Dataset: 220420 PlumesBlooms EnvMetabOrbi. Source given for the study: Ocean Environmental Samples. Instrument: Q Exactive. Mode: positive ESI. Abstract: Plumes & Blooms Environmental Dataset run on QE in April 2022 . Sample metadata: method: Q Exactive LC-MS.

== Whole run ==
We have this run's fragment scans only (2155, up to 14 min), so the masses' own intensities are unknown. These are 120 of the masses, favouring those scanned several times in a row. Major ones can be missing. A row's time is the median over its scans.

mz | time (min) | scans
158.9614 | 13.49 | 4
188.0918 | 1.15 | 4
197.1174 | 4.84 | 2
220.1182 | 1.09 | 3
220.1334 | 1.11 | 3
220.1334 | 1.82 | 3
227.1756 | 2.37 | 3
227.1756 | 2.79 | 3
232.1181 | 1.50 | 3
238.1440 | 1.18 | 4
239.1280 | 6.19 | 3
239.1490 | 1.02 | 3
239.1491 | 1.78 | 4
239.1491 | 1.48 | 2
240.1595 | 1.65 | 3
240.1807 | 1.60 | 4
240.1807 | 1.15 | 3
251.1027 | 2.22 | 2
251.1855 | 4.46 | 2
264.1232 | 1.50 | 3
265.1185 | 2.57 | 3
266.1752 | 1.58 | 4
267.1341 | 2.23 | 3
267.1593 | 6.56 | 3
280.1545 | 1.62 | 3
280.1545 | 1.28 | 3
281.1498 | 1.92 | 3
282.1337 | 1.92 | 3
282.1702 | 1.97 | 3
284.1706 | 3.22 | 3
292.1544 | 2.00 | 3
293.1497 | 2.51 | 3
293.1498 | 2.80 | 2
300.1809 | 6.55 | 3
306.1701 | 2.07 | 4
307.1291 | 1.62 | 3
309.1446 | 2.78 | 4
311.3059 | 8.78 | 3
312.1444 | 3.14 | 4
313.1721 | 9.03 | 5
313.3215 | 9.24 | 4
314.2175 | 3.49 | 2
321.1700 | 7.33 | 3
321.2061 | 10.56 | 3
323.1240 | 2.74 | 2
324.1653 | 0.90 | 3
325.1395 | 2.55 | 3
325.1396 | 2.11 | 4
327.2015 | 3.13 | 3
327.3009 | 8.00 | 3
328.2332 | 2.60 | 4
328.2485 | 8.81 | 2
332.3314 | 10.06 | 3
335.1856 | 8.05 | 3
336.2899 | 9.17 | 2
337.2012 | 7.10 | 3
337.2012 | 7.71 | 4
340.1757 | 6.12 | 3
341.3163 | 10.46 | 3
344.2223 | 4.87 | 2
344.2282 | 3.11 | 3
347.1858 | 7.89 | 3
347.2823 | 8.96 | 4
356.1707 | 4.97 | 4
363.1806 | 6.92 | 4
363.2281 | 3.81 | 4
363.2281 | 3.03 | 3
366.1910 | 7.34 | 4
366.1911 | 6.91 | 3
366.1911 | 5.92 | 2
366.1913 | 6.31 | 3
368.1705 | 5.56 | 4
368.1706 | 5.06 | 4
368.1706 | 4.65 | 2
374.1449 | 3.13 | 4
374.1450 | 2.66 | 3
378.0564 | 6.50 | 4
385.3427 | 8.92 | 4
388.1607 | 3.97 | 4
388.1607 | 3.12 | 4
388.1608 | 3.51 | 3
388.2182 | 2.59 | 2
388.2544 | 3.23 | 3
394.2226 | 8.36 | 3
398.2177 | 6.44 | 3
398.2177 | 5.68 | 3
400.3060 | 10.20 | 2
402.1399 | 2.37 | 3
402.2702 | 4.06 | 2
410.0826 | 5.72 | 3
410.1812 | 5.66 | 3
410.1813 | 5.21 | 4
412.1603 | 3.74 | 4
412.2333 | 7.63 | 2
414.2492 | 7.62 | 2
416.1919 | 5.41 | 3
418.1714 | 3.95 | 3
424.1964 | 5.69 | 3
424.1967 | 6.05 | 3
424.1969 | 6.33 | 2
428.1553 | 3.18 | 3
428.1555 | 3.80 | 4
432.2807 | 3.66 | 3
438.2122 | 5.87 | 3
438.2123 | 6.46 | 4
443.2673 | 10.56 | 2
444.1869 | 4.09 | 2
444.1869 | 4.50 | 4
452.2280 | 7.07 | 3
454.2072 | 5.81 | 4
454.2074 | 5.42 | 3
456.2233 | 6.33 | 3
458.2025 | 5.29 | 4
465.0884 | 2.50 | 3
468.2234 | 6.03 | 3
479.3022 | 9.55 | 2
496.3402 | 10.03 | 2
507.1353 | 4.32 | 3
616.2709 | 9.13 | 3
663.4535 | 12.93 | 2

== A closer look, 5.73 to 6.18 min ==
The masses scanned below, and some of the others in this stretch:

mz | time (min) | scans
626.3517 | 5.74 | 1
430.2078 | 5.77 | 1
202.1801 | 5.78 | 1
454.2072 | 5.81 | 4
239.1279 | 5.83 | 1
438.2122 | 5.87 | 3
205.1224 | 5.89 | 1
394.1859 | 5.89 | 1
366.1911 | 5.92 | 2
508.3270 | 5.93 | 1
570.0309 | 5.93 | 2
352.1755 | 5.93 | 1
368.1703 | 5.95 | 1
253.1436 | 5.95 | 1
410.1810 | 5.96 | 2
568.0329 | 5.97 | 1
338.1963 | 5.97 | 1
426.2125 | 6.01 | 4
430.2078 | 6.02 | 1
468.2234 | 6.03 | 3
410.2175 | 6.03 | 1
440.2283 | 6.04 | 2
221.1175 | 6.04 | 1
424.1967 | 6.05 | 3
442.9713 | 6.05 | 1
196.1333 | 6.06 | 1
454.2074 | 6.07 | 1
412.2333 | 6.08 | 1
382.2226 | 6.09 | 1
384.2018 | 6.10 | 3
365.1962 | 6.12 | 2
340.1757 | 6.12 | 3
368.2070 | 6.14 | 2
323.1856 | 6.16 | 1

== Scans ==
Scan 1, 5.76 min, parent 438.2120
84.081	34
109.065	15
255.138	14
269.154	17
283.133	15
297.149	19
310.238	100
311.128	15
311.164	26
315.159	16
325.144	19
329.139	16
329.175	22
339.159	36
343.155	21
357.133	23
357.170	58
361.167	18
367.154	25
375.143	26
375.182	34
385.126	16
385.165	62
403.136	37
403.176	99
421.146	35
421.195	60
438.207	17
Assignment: Ion formula C22H32NO8+; adduct and structure open. Estimated probability 0.99.
Peaks: 403.176 C22H27O7+ loss of H2O + NH3 | 385.165 C22H25O6+ loss of 2 H2O + NH3 | 375.182 C21H27O6+ loss of CH5NO2 | 375.143 C20H23O7+ | 367.154 C22H23O5+ | 357.170 C21H25O5+ | 357.133 C20H21O6+ | 343.155 C20H23O5+ | 339.159 C21H23O4+ | 329.175 C20H25O4+ | 329.139 C19H21O5+ | 325.144 C20H21O4+ | 315.159 C19H23O4+ | 311.164 C20H23O3+ | 311.128 C19H19O4+ | 297.149 C19H21O3+ | 269.154 C18H21O2+ | 255.138 C17H19O2+ | 109.065 C7H9O+

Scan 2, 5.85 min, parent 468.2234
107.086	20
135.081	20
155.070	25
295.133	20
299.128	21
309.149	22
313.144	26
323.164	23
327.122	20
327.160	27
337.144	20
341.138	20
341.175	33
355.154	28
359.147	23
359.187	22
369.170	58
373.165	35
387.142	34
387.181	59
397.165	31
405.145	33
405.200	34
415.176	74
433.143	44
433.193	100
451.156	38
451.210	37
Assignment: Ion formula C23H34NO9+; adduct and structure open. Estimated probability 0.99.
Peaks: 415.176 C23H27O7+ loss of 2 H2O + NH3 | 405.200 C18H31NO9+• | 397.165 C23H25O6+ | 387.181 C22H27O6+ | 373.165 C21H25O6+ | 369.170 C22H25O5+ | 355.154 C21H23O5+ | 341.175 C21H25O4+ | 341.138 C20H21O5+ | 337.144 C21H21O4+ | 327.160 C20H23O4+ | 323.164 C21H23O3+ | 309.149 C20H21O3+ | 155.070 C8H11O3+ | 135.081 C9H11O+ | 107.086 C8H11+

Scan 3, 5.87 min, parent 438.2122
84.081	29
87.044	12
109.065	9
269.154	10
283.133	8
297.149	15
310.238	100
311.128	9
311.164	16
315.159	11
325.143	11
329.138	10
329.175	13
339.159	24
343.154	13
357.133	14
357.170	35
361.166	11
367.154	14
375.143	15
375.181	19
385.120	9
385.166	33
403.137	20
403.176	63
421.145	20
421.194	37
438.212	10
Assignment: Ion formula C22H32NO8+; adduct and structure open. Estimated probability 0.99.
Peaks: 438.212 precursor | 403.176 C22H27O7+ loss of H2O + NH3 | 385.166 C22H25O6+ loss of 2 H2O + NH3 | 375.181 C21H27O6+ loss of CH5NO2 | 367.154 C22H23O5+ | 357.170 C21H25O5+ | 357.133 C20H21O6+ | 343.154 C20H23O5+ | 339.159 C21H23O4+ | 329.175 C20H25O4+ | 329.138 C19H21O5+ | 325.143 C20H21O4+ | 315.159 C19H23O4+ | 311.164 C20H23O3+ | 311.128 C19H19O4+ | 297.149 C19H21O3+ | 269.154 C18H21O2+ | 109.065 C7H9O+ | 87.044 C4H7O2+

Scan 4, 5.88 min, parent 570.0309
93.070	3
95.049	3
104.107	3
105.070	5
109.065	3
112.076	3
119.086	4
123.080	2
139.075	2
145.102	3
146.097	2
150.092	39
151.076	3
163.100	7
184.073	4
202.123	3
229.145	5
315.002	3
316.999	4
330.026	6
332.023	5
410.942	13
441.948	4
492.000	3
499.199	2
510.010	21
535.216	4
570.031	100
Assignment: Neutral losses: C2H4O2 to 510.010. Low-mass fragments fit 151.076 C9H11O2+, 150.092 C9H12NO+, 146.097 C10H12N+, 145.102 C11H13+, 123.080 C8H11O+, 119.086 C9H11+, 112.076 C6H10NO+, 109.065 C7H9O+, 105.070 C8H9+, 104.107 C5H14NO+, 95.049 C6H7O+, 93.070 C7H9+.

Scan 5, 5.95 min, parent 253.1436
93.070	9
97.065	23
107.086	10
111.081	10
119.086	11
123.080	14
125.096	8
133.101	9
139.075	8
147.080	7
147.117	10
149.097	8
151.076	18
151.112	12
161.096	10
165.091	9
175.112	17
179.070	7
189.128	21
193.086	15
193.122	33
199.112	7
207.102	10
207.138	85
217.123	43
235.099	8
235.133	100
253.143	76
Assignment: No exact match. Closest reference: artemisinin, CC1CCC2C(C)C(=O)OC3OC4(C)CCC1C32OO4 ([M+H-H2O]+ 265.1434), shifted by -12.0000 (-C). That gives C14H21O4+. The link is tentative.
Peaks: 253.143 precursor | 235.133 C14H19O3+ loss of H2O | 217.123 C14H17O2+ loss of 2 H2O | 207.138 C13H19O2+ loss of CH2O2 | 207.102 C12H15O3+ loss of C2H6O | 199.112 C14H15O+ loss of 3 H2O | 193.122 C12H17O2+ loss of C2H4O2 | 189.128 C13H17O+ loss of CH2O2 + H2O | 175.112 C12H15O+ loss of C2H6O3 | 165.091 C10H13O2+ loss of C4H8O2 | 161.096 C11H13O+ loss of C3H8O3 | 151.112 C10H15O+ | 151.076 C9H11O2+ | 149.097 C10H13O+ | 147.117 C11H15+ | 147.080 C10H11O+ | 139.075 C8H11O2+ | 133.101 C10H13+ | 123.080 C8H11O+ | 119.086 C9H11+ | 111.081 C7H11O+ | 107.086 C8H11+ | 97.065 C6H9O+ | 93.070 C7H9+

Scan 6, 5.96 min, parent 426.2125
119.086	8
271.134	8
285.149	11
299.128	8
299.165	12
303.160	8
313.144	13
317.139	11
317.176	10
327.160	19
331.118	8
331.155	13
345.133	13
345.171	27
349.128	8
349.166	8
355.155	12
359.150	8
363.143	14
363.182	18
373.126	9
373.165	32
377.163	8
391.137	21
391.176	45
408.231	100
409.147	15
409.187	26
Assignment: C21H32NO8+; most likely C21H28O8 as [M+NH4]+. No structure assigned. Estimated probability 0.98.
Peaks: 409.187 C21H29O8+ loss of NH3 | 391.176 C21H27O7+ loss of H2O + NH3 | 373.165 C21H25O6+ loss of 2 H2O + NH3 | 363.182 C20H27O6+ loss of CH5NO2 | 363.143 C19H23O7+ | 359.150 C20H23O6+ | 355.155 C21H23O5+ | 349.166 C19H25O6+ loss of C2H7NO2 | 349.128 C18H21O7+ | 345.171 C20H25O5+ | 345.133 C19H21O6+ | 331.155 C19H23O5+ | 331.118 C18H19O6+ | 327.160 C20H23O4+ | 317.176 C19H25O4+ | 317.139 C18H21O5+ | 313.144 C19H21O4+ | 303.160 C18H23O4+ | 299.165 C19H23O3+ | 299.128 C18H19O4+ | 285.149 C18H21O3+ | 119.086 C9H11+

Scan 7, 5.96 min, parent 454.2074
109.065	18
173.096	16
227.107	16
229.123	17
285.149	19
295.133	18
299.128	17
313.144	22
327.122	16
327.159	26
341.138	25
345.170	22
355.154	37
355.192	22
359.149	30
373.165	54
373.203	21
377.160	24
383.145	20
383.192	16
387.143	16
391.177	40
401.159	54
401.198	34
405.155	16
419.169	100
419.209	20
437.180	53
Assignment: C22H32NO9+; most likely C22H28O9 as [M+NH4]+. No structure assigned. Estimated probability 0.91. Likely class: Prenol lipids.
Peaks: 437.180 C22H29O9+ loss of NH3 | 405.155 C21H25O8+ | 387.143 C21H23O7+ | 377.160 C20H25O7+ loss of C2H7NO2 | 373.165 C21H25O6+ | 359.149 C20H23O6+ | 355.154 C21H23O5+ | 345.170 C20H25O5+ | 341.138 C20H21O5+ | 327.159 C20H23O4+ | 327.122 C19H19O5+ | 313.144 C19H21O4+ | 295.133 C19H19O3+ | 285.149 C18H21O3+ | 229.123 C15H17O2+ | 227.107 C15H15O2+ | 173.096 C12H13O+ | 109.065 C7H9O+

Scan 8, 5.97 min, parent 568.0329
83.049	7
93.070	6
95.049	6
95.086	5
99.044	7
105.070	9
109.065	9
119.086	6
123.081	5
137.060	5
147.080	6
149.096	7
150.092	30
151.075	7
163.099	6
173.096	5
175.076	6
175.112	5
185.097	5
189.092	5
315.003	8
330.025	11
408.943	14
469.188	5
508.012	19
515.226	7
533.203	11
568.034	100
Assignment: Neutral losses: C2H4O2 to 508.012. Low-mass fragments fit 173.096 C12H13O+, 150.092 C9H12NO+, 149.096 C10H13O+, 137.060 C8H9O2+, 123.081 C8H11O+, 119.086 C9H11+, 109.065 C7H9O+, 105.070 C8H9+, 99.044 C5H7O2+, 95.086 C7H11+, 95.049 C6H7O+, 93.070 C7H9+, 83.049 C5H7O+.

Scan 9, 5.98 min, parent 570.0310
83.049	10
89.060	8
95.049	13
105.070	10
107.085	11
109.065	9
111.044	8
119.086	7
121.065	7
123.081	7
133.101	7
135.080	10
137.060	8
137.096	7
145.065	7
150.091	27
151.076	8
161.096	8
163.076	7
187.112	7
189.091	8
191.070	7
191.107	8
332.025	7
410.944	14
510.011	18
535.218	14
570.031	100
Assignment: Neutral losses: C2H4O2 to 510.011. Low-mass fragments fit 151.076 C9H11O2+, 150.091 C9H12NO+, 137.096 C9H13O+, 137.060 C8H9O2+, 135.080 C9H11O+, 133.101 C10H13+, 123.081 C8H11O+, 121.065 C8H9O+, 119.086 C9H11+, 111.044 C6H7O2+, 109.065 C7H9O+, 107.085 C8H11+, 105.070 C8H9+, 95.049 C6H7O+, 89.060 C4H9O2+, 83.049 C5H7O+. Often a marker: 89.060 (polyethylene glycol unit); isomers are possible.

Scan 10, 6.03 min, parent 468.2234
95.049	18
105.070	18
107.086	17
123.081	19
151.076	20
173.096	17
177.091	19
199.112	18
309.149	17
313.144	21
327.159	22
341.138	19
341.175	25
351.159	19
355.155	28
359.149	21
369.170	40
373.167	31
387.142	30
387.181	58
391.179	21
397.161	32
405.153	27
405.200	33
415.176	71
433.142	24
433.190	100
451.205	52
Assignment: Ion formula C23H34NO9+; adduct and structure open. Estimated probability 0.99.
Peaks: 415.176 C23H27O7+ loss of 2 H2O + NH3 | 405.200 C18H31NO9+• | 387.181 C22H27O6+ | 369.170 C22H25O5+ | 359.149 C20H23O6+ | 355.155 C21H23O5+ | 351.159 C22H23O4+ | 341.175 C21H25O4+ | 341.138 C20H21O5+ | 327.159 C20H23O4+ | 309.149 C20H21O3+ | 199.112 C14H15O+ | 177.091 C11H13O2+ | 173.096 C12H13O+ | 151.076 C9H11O2+ | 123.081 C8H11O+ | 107.086 C8H11+ | 105.070 C8H9+ | 95.049 C6H7O+

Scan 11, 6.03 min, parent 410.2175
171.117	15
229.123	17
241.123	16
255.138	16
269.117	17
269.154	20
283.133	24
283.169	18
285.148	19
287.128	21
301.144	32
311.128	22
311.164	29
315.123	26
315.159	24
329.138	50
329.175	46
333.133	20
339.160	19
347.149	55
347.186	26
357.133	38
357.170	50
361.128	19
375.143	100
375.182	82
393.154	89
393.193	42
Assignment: Low-mass fragments fit 171.117 C13H15+.

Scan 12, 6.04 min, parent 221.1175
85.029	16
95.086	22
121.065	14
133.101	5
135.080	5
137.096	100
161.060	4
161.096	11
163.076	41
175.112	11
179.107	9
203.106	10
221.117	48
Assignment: Ion formula C13H17O3+; adduct and structure open. Estimated probability 1.00.
Peaks: 221.117 precursor | 203.106 C13H15O2+ loss of H2O | 179.107 C11H15O2+ loss of C2H2O | 175.112 C12H15O+ loss of CH2O2 | 163.076 C10H11O2+ loss of C3H6O | 161.096 C11H13O+ loss of C2H4O2 | 161.060 C10H9O2+ loss of C3H8O | 137.096 C9H13O+ loss of C4H4O2 | 135.080 C9H11O+ loss of C4H6O2 | 133.101 C10H13+ loss of C3H4O3 | 121.065 C8H9O+ | 95.086 C7H11+ | 85.029 C4H5O2+

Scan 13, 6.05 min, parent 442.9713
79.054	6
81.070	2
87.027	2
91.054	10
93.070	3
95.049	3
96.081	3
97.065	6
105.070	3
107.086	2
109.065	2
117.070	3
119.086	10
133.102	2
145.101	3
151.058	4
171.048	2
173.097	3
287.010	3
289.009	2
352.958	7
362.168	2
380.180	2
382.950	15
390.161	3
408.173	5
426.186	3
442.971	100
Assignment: Neutral losses: C2H4O2 to 382.950. Low-mass fragments fit 145.101 C11H13+, 133.102 C10H13+, 119.086 C9H11+, 117.070 C9H9+, 109.065 C7H9O+, 107.086 C8H11+, 105.070 C8H9+, 97.065 C6H9O+, 96.081 C6H10N+, 95.049 C6H7O+, 93.070 C7H9+, 91.054 C7H7+, 81.070 C6H9+, 79.054 C6H7+. Often a marker: 91.054 (benzyl or tropylium); isomers are possible.

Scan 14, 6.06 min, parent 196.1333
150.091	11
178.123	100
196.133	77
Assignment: Ion formula C11H18NO2+; adduct and structure open. Estimated probability 1.00.
Peaks: 196.133 precursor | 178.123 C11H16NO+ loss of H2O | 150.091 C9H12NO+ loss of C2H6O

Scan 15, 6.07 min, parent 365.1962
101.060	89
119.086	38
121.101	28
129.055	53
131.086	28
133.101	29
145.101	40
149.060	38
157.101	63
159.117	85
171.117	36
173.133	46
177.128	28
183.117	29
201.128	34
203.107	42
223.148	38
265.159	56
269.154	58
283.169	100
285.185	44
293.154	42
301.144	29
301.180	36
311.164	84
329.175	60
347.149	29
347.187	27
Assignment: Ion formula C20H29O6+; adduct and structure open. Estimated probability 1.00.
Peaks: 347.187 C20H27O5+ loss of H2O | 329.175 C20H25O4+ loss of 2 H2O | 311.164 C20H23O3+ loss of 3 H2O | 301.180 C19H25O3+ loss of CH2O2 + H2O | 301.144 C18H21O4+ | 293.154 C20H21O2+ | 285.185 C19H25O2+ loss of CH4O4 | 283.169 C19H23O2+ | 269.154 C18H21O2+ | 265.159 C19H21O+ | 223.148 C17H19+ | 203.107 C13H15O2+ | 201.128 C14H17O+ | 183.117 C14H15+ | 177.128 C12H17O+ | 173.133 C13H17+ | 171.117 C13H15+ | 159.117 C12H15+ | 157.101 C12H13+ | 149.060 C9H9O2+ | 145.101 C11H13+ | 133.101 C10H13+ | 131.086 C10H11+ | 129.055 C6H9O3+ | 121.101 C9H13+ | 119.086 C9H11+ | 101.060 C5H9O2+

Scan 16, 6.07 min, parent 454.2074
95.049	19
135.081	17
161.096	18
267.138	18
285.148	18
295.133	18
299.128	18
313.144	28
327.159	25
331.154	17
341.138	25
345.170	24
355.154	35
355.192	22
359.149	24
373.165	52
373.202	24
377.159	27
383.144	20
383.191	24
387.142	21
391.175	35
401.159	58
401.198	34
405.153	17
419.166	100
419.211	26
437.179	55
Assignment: C22H32NO9+; most likely C22H28O9 as [M+NH4]+. No structure assigned. Estimated probability 0.97.
Peaks: 391.175 C21H27O7+ loss of CH5NO2 | 377.159 C20H25O7+ loss of C2H7NO2 | 373.165 C21H25O6+ | 359.149 C20H23O6+ | 355.154 C21H23O5+ | 345.170 C20H25O5+ | 341.138 C20H21O5+ | 331.154 C19H23O5+ | 327.159 C20H23O4+ | 313.144 C19H21O4+ | 295.133 C19H19O3+ | 285.148 C18H21O3+ | 161.096 C11H13O+ | 135.081 C9H11O+ | 95.049 C6H7O+

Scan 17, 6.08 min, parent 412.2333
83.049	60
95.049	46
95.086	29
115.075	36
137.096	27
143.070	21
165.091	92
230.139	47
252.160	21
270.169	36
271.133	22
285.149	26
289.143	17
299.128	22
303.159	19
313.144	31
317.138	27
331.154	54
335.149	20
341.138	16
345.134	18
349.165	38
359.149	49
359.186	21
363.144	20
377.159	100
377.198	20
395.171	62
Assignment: Ion formula probably C21H34NO7+. Estimated probability 0.75.
Peaks: 359.186 C21H27O5+ loss of 2 H2O + NH3 | 349.165 C19H25O6+ | 335.149 C18H23O6+ | 331.154 C19H23O5+ | 317.138 C18H21O5+ | 313.144 C19H21O4+ | 303.159 C18H23O4+ | 299.128 C18H19O4+ | 285.149 C18H21O3+ | 270.169 C14H24NO4+ | 252.160 C14H22NO3+ | 230.139 C11H20NO4+ | 165.091 C10H13O2+ | 143.070 C7H11O3+ | 137.096 C9H13O+ | 115.075 C6H11O2+ | 95.086 C7H11+ | 95.049 C6H7O+ | 83.049 C5H7O+

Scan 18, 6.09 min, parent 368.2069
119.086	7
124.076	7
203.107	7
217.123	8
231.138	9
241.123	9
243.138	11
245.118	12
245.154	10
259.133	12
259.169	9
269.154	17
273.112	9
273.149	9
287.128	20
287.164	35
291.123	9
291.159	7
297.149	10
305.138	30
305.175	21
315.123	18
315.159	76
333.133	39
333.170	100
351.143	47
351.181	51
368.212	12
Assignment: C19H30NO6+; most likely C19H26O6 as [M+NH4]+. No structure assigned. Estimated probability 0.98.
Peaks: 351.181 C19H27O6+ loss of NH3 | 333.170 C19H25O5+ loss of H2O + NH3 | 315.159 C19H23O4+ loss of 2 H2O + NH3 | 305.175 C18H25O4+ loss of CH5NO2 | 305.138 C17H21O5+ | 297.149 C19H21O3+ | 291.159 C17H23O4+ loss of C2H7NO2 | 291.123 C16H19O5+ | 287.164 C18H23O3+ | 287.128 C17H19O4+ | 273.149 C17H21O3+ | 273.112 C16H17O4+ | 269.154 C18H21O2+ | 259.169 C17H23O2+ | 259.133 C16H19O3+ | 245.154 C16H21O2+ | 243.138 C16H19O2+ | 241.123 C16H17O2+ | 231.138 C15H19O2+ | 217.123 C14H17O2+ | 203.107 C13H15O2+ | 119.086 C9H11+

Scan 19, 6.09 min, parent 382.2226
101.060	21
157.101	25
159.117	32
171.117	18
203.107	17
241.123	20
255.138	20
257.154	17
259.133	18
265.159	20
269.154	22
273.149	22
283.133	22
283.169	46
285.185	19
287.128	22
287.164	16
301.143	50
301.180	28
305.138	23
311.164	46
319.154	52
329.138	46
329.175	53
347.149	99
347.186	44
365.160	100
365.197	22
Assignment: C20H32NO6+; most likely C20H28O6 as [M+NH4]+. No structure assigned. Estimated probability 0.96.
Peaks: 365.197 C20H29O6+ loss of NH3 | 347.186 C20H27O5+ loss of H2O + NH3 | 329.175 C20H25O4+ loss of 2 H2O + NH3 | 319.154 C18H23O5+ | 311.164 C20H23O3+ | 305.138 C17H21O5+ | 301.180 C19H25O3+ | 301.143 C18H21O4+ | 287.164 C18H23O3+ | 287.128 C17H19O4+ | 285.185 C19H25O2+ | 283.169 C19H23O2+ | 283.133 C18H19O3+ | 273.149 C17H21O3+ | 269.154 C18H21O2+ | 265.159 C19H21O+ | 257.154 C17H21O2+ | 255.138 C17H19O2+ | 203.107 C13H15O2+ | 171.117 C13H15+ | 159.117 C12H15+ | 157.101 C12H13+ | 101.060 C5H9O2+

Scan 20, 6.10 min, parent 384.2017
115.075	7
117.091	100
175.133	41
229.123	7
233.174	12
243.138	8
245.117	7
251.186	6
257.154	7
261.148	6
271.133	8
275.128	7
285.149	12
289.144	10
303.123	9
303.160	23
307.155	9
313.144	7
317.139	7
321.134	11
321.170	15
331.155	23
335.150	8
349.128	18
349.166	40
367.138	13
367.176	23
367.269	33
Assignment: C19H30NO7+; most likely C19H26O7 as [M+NH4]+. No structure assigned. Estimated probability 0.99.
Peaks: 367.176 C19H27O7+ loss of NH3 | 349.166 C19H25O6+ loss of H2O + NH3 | 335.150 C18H23O6+ | 331.155 C19H23O5+ loss of 2 H2O + NH3 | 321.170 C18H25O5+ loss of CH5NO2 | 321.134 C17H21O6+ | 317.139 C18H21O5+ | 313.144 C19H21O4+ | 307.155 C17H23O5+ loss of C2H7NO2 | 303.160 C18H23O4+ | 303.123 C17H19O5+ | 289.144 C17H21O4+ | 285.149 C18H21O3+ | 275.128 C16H19O4+ | 271.133 C17H19O3+ | 261.148 C16H21O3+ | 257.154 C17H21O2+ | 243.138 C16H19O2+ | 233.174 C12H25O4+ | 175.133 C9H19O3+ | 117.091 C6H13O2+ | 115.075 C6H11O2+

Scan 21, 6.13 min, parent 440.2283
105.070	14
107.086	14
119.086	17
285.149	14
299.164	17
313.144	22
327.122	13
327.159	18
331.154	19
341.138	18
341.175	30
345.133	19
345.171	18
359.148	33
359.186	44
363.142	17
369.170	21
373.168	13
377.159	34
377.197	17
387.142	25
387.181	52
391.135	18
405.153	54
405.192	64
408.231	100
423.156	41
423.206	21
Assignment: C22H34NO8+; most likely C22H30O8 as [M+NH4]+. No structure assigned. Estimated probability 0.94.
Peaks: 405.192 C22H29O7+ loss of H2O + NH3 | 387.181 C22H27O6+ loss of 2 H2O + NH3 | 377.197 C21H29O6+ loss of CH5NO2 | 377.159 C20H25O7+ | 369.170 C22H25O5+ | 359.186 C21H27O5+ | 359.148 C20H23O6+ | 345.171 C20H25O5+ | 341.175 C21H25O4+ | 341.138 C20H21O5+ | 331.154 C19H23O5+ | 327.159 C20H23O4+ | 327.122 C19H19O5+ | 313.144 C19H21O4+ | 299.164 C19H23O3+ | 119.086 C9H11+ | 107.086 C8H11+ | 105.070 C8H9+

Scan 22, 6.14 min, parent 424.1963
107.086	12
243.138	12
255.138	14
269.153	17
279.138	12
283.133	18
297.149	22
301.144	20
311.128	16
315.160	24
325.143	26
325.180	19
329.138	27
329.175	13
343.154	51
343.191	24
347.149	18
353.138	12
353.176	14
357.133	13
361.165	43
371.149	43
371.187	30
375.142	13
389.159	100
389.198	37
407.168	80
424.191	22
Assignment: C21H30NO8+; most likely C21H26O8 as [M+NH4]+. No structure assigned. Estimated probability 0.95.
Peaks: 389.159 C21H25O7+ loss of H2O + NH3 | 371.149 C21H23O6+ loss of 2 H2O + NH3 | 361.165 C20H25O6+ loss of CH5NO2 | 357.133 C20H21O6+ | 353.138 C21H21O5+ | 347.149 C19H23O6+ loss of C2H7NO2 | 343.154 C20H23O5+ | 329.175 C20H25O4+ loss of CH5NO4 | 329.138 C19H21O5+ | 325.143 C20H21O4+ | 315.160 C19H23O4+ | 311.128 C19H19O4+ | 301.144 C18H21O4+ | 297.149 C19H21O3+ | 283.133 C18H19O3+ | 279.138 C19H19O2+ | 255.138 C17H19O2+ | 243.138 C16H19O2+ | 107.086 C8H11+

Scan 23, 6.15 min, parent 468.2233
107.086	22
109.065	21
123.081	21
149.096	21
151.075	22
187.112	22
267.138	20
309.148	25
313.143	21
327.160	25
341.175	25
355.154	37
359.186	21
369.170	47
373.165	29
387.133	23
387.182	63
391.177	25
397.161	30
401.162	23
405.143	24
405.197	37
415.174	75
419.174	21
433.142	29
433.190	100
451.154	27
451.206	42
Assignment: C23H34NO9+; most likely C23H30O9 as [M+NH4]+. No structure assigned. Estimated probability 0.91.
Peaks: 391.177 C21H27O7+ loss of C2H7NO2 | 373.165 C21H25O6+ | 369.170 C22H25O5+ | 359.186 C21H27O5+ | 355.154 C21H23O5+ | 341.175 C21H25O4+ | 327.160 C20H23O4+ | 309.148 C20H21O3+ | 187.112 C13H15O+ | 151.075 C9H11O2+ | 149.096 C10H13O+ | 123.081 C8H11O+ | 109.065 C7H9O+ | 107.086 C8H11+

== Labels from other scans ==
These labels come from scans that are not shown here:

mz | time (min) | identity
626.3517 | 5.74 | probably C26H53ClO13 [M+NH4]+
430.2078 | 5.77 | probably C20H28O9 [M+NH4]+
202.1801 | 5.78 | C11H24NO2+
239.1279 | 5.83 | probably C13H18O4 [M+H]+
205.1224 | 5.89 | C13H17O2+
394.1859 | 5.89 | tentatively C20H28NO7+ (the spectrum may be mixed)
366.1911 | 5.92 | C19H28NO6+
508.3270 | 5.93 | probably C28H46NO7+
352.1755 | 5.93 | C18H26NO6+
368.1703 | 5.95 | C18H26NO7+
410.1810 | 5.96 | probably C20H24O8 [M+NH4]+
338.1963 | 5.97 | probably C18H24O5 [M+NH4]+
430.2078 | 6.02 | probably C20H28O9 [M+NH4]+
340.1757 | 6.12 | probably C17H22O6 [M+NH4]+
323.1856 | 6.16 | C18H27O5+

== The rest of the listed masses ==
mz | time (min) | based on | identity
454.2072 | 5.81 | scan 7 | probably C22H28O9 [M+NH4]+
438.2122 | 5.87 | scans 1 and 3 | C22H32NO8+
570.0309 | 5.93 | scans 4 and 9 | unknown
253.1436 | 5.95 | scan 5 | C14H21O4+
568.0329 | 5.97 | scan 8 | unknown
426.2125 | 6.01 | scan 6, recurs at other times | probably C21H28O8 [M+NH4]+ (perhaps background, or a peak's tail)
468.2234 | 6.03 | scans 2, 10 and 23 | probably C23H30O9 [M+NH4]+
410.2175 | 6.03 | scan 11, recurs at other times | unknown (perhaps background, or a peak's tail)
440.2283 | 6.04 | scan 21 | probably C22H30O8 [M+NH4]+
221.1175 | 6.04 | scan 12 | C13H17O3+
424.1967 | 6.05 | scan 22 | probably C21H26O8 [M+NH4]+
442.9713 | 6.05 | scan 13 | unknown
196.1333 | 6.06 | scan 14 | C11H18NO2+
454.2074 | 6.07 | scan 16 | probably C22H28O9 [M+NH4]+
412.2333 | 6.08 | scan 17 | tentatively C21H34NO7+
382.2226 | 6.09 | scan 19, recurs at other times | probably C20H28O6 [M+NH4]+ (perhaps background, or a peak's tail)
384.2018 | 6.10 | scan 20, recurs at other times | probably C19H26O7 [M+NH4]+ (perhaps background, or a peak's tail)
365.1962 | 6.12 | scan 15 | C20H29O6+
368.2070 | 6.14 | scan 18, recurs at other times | probably C19H26O6 [M+NH4]+ (perhaps background, or a peak's tail)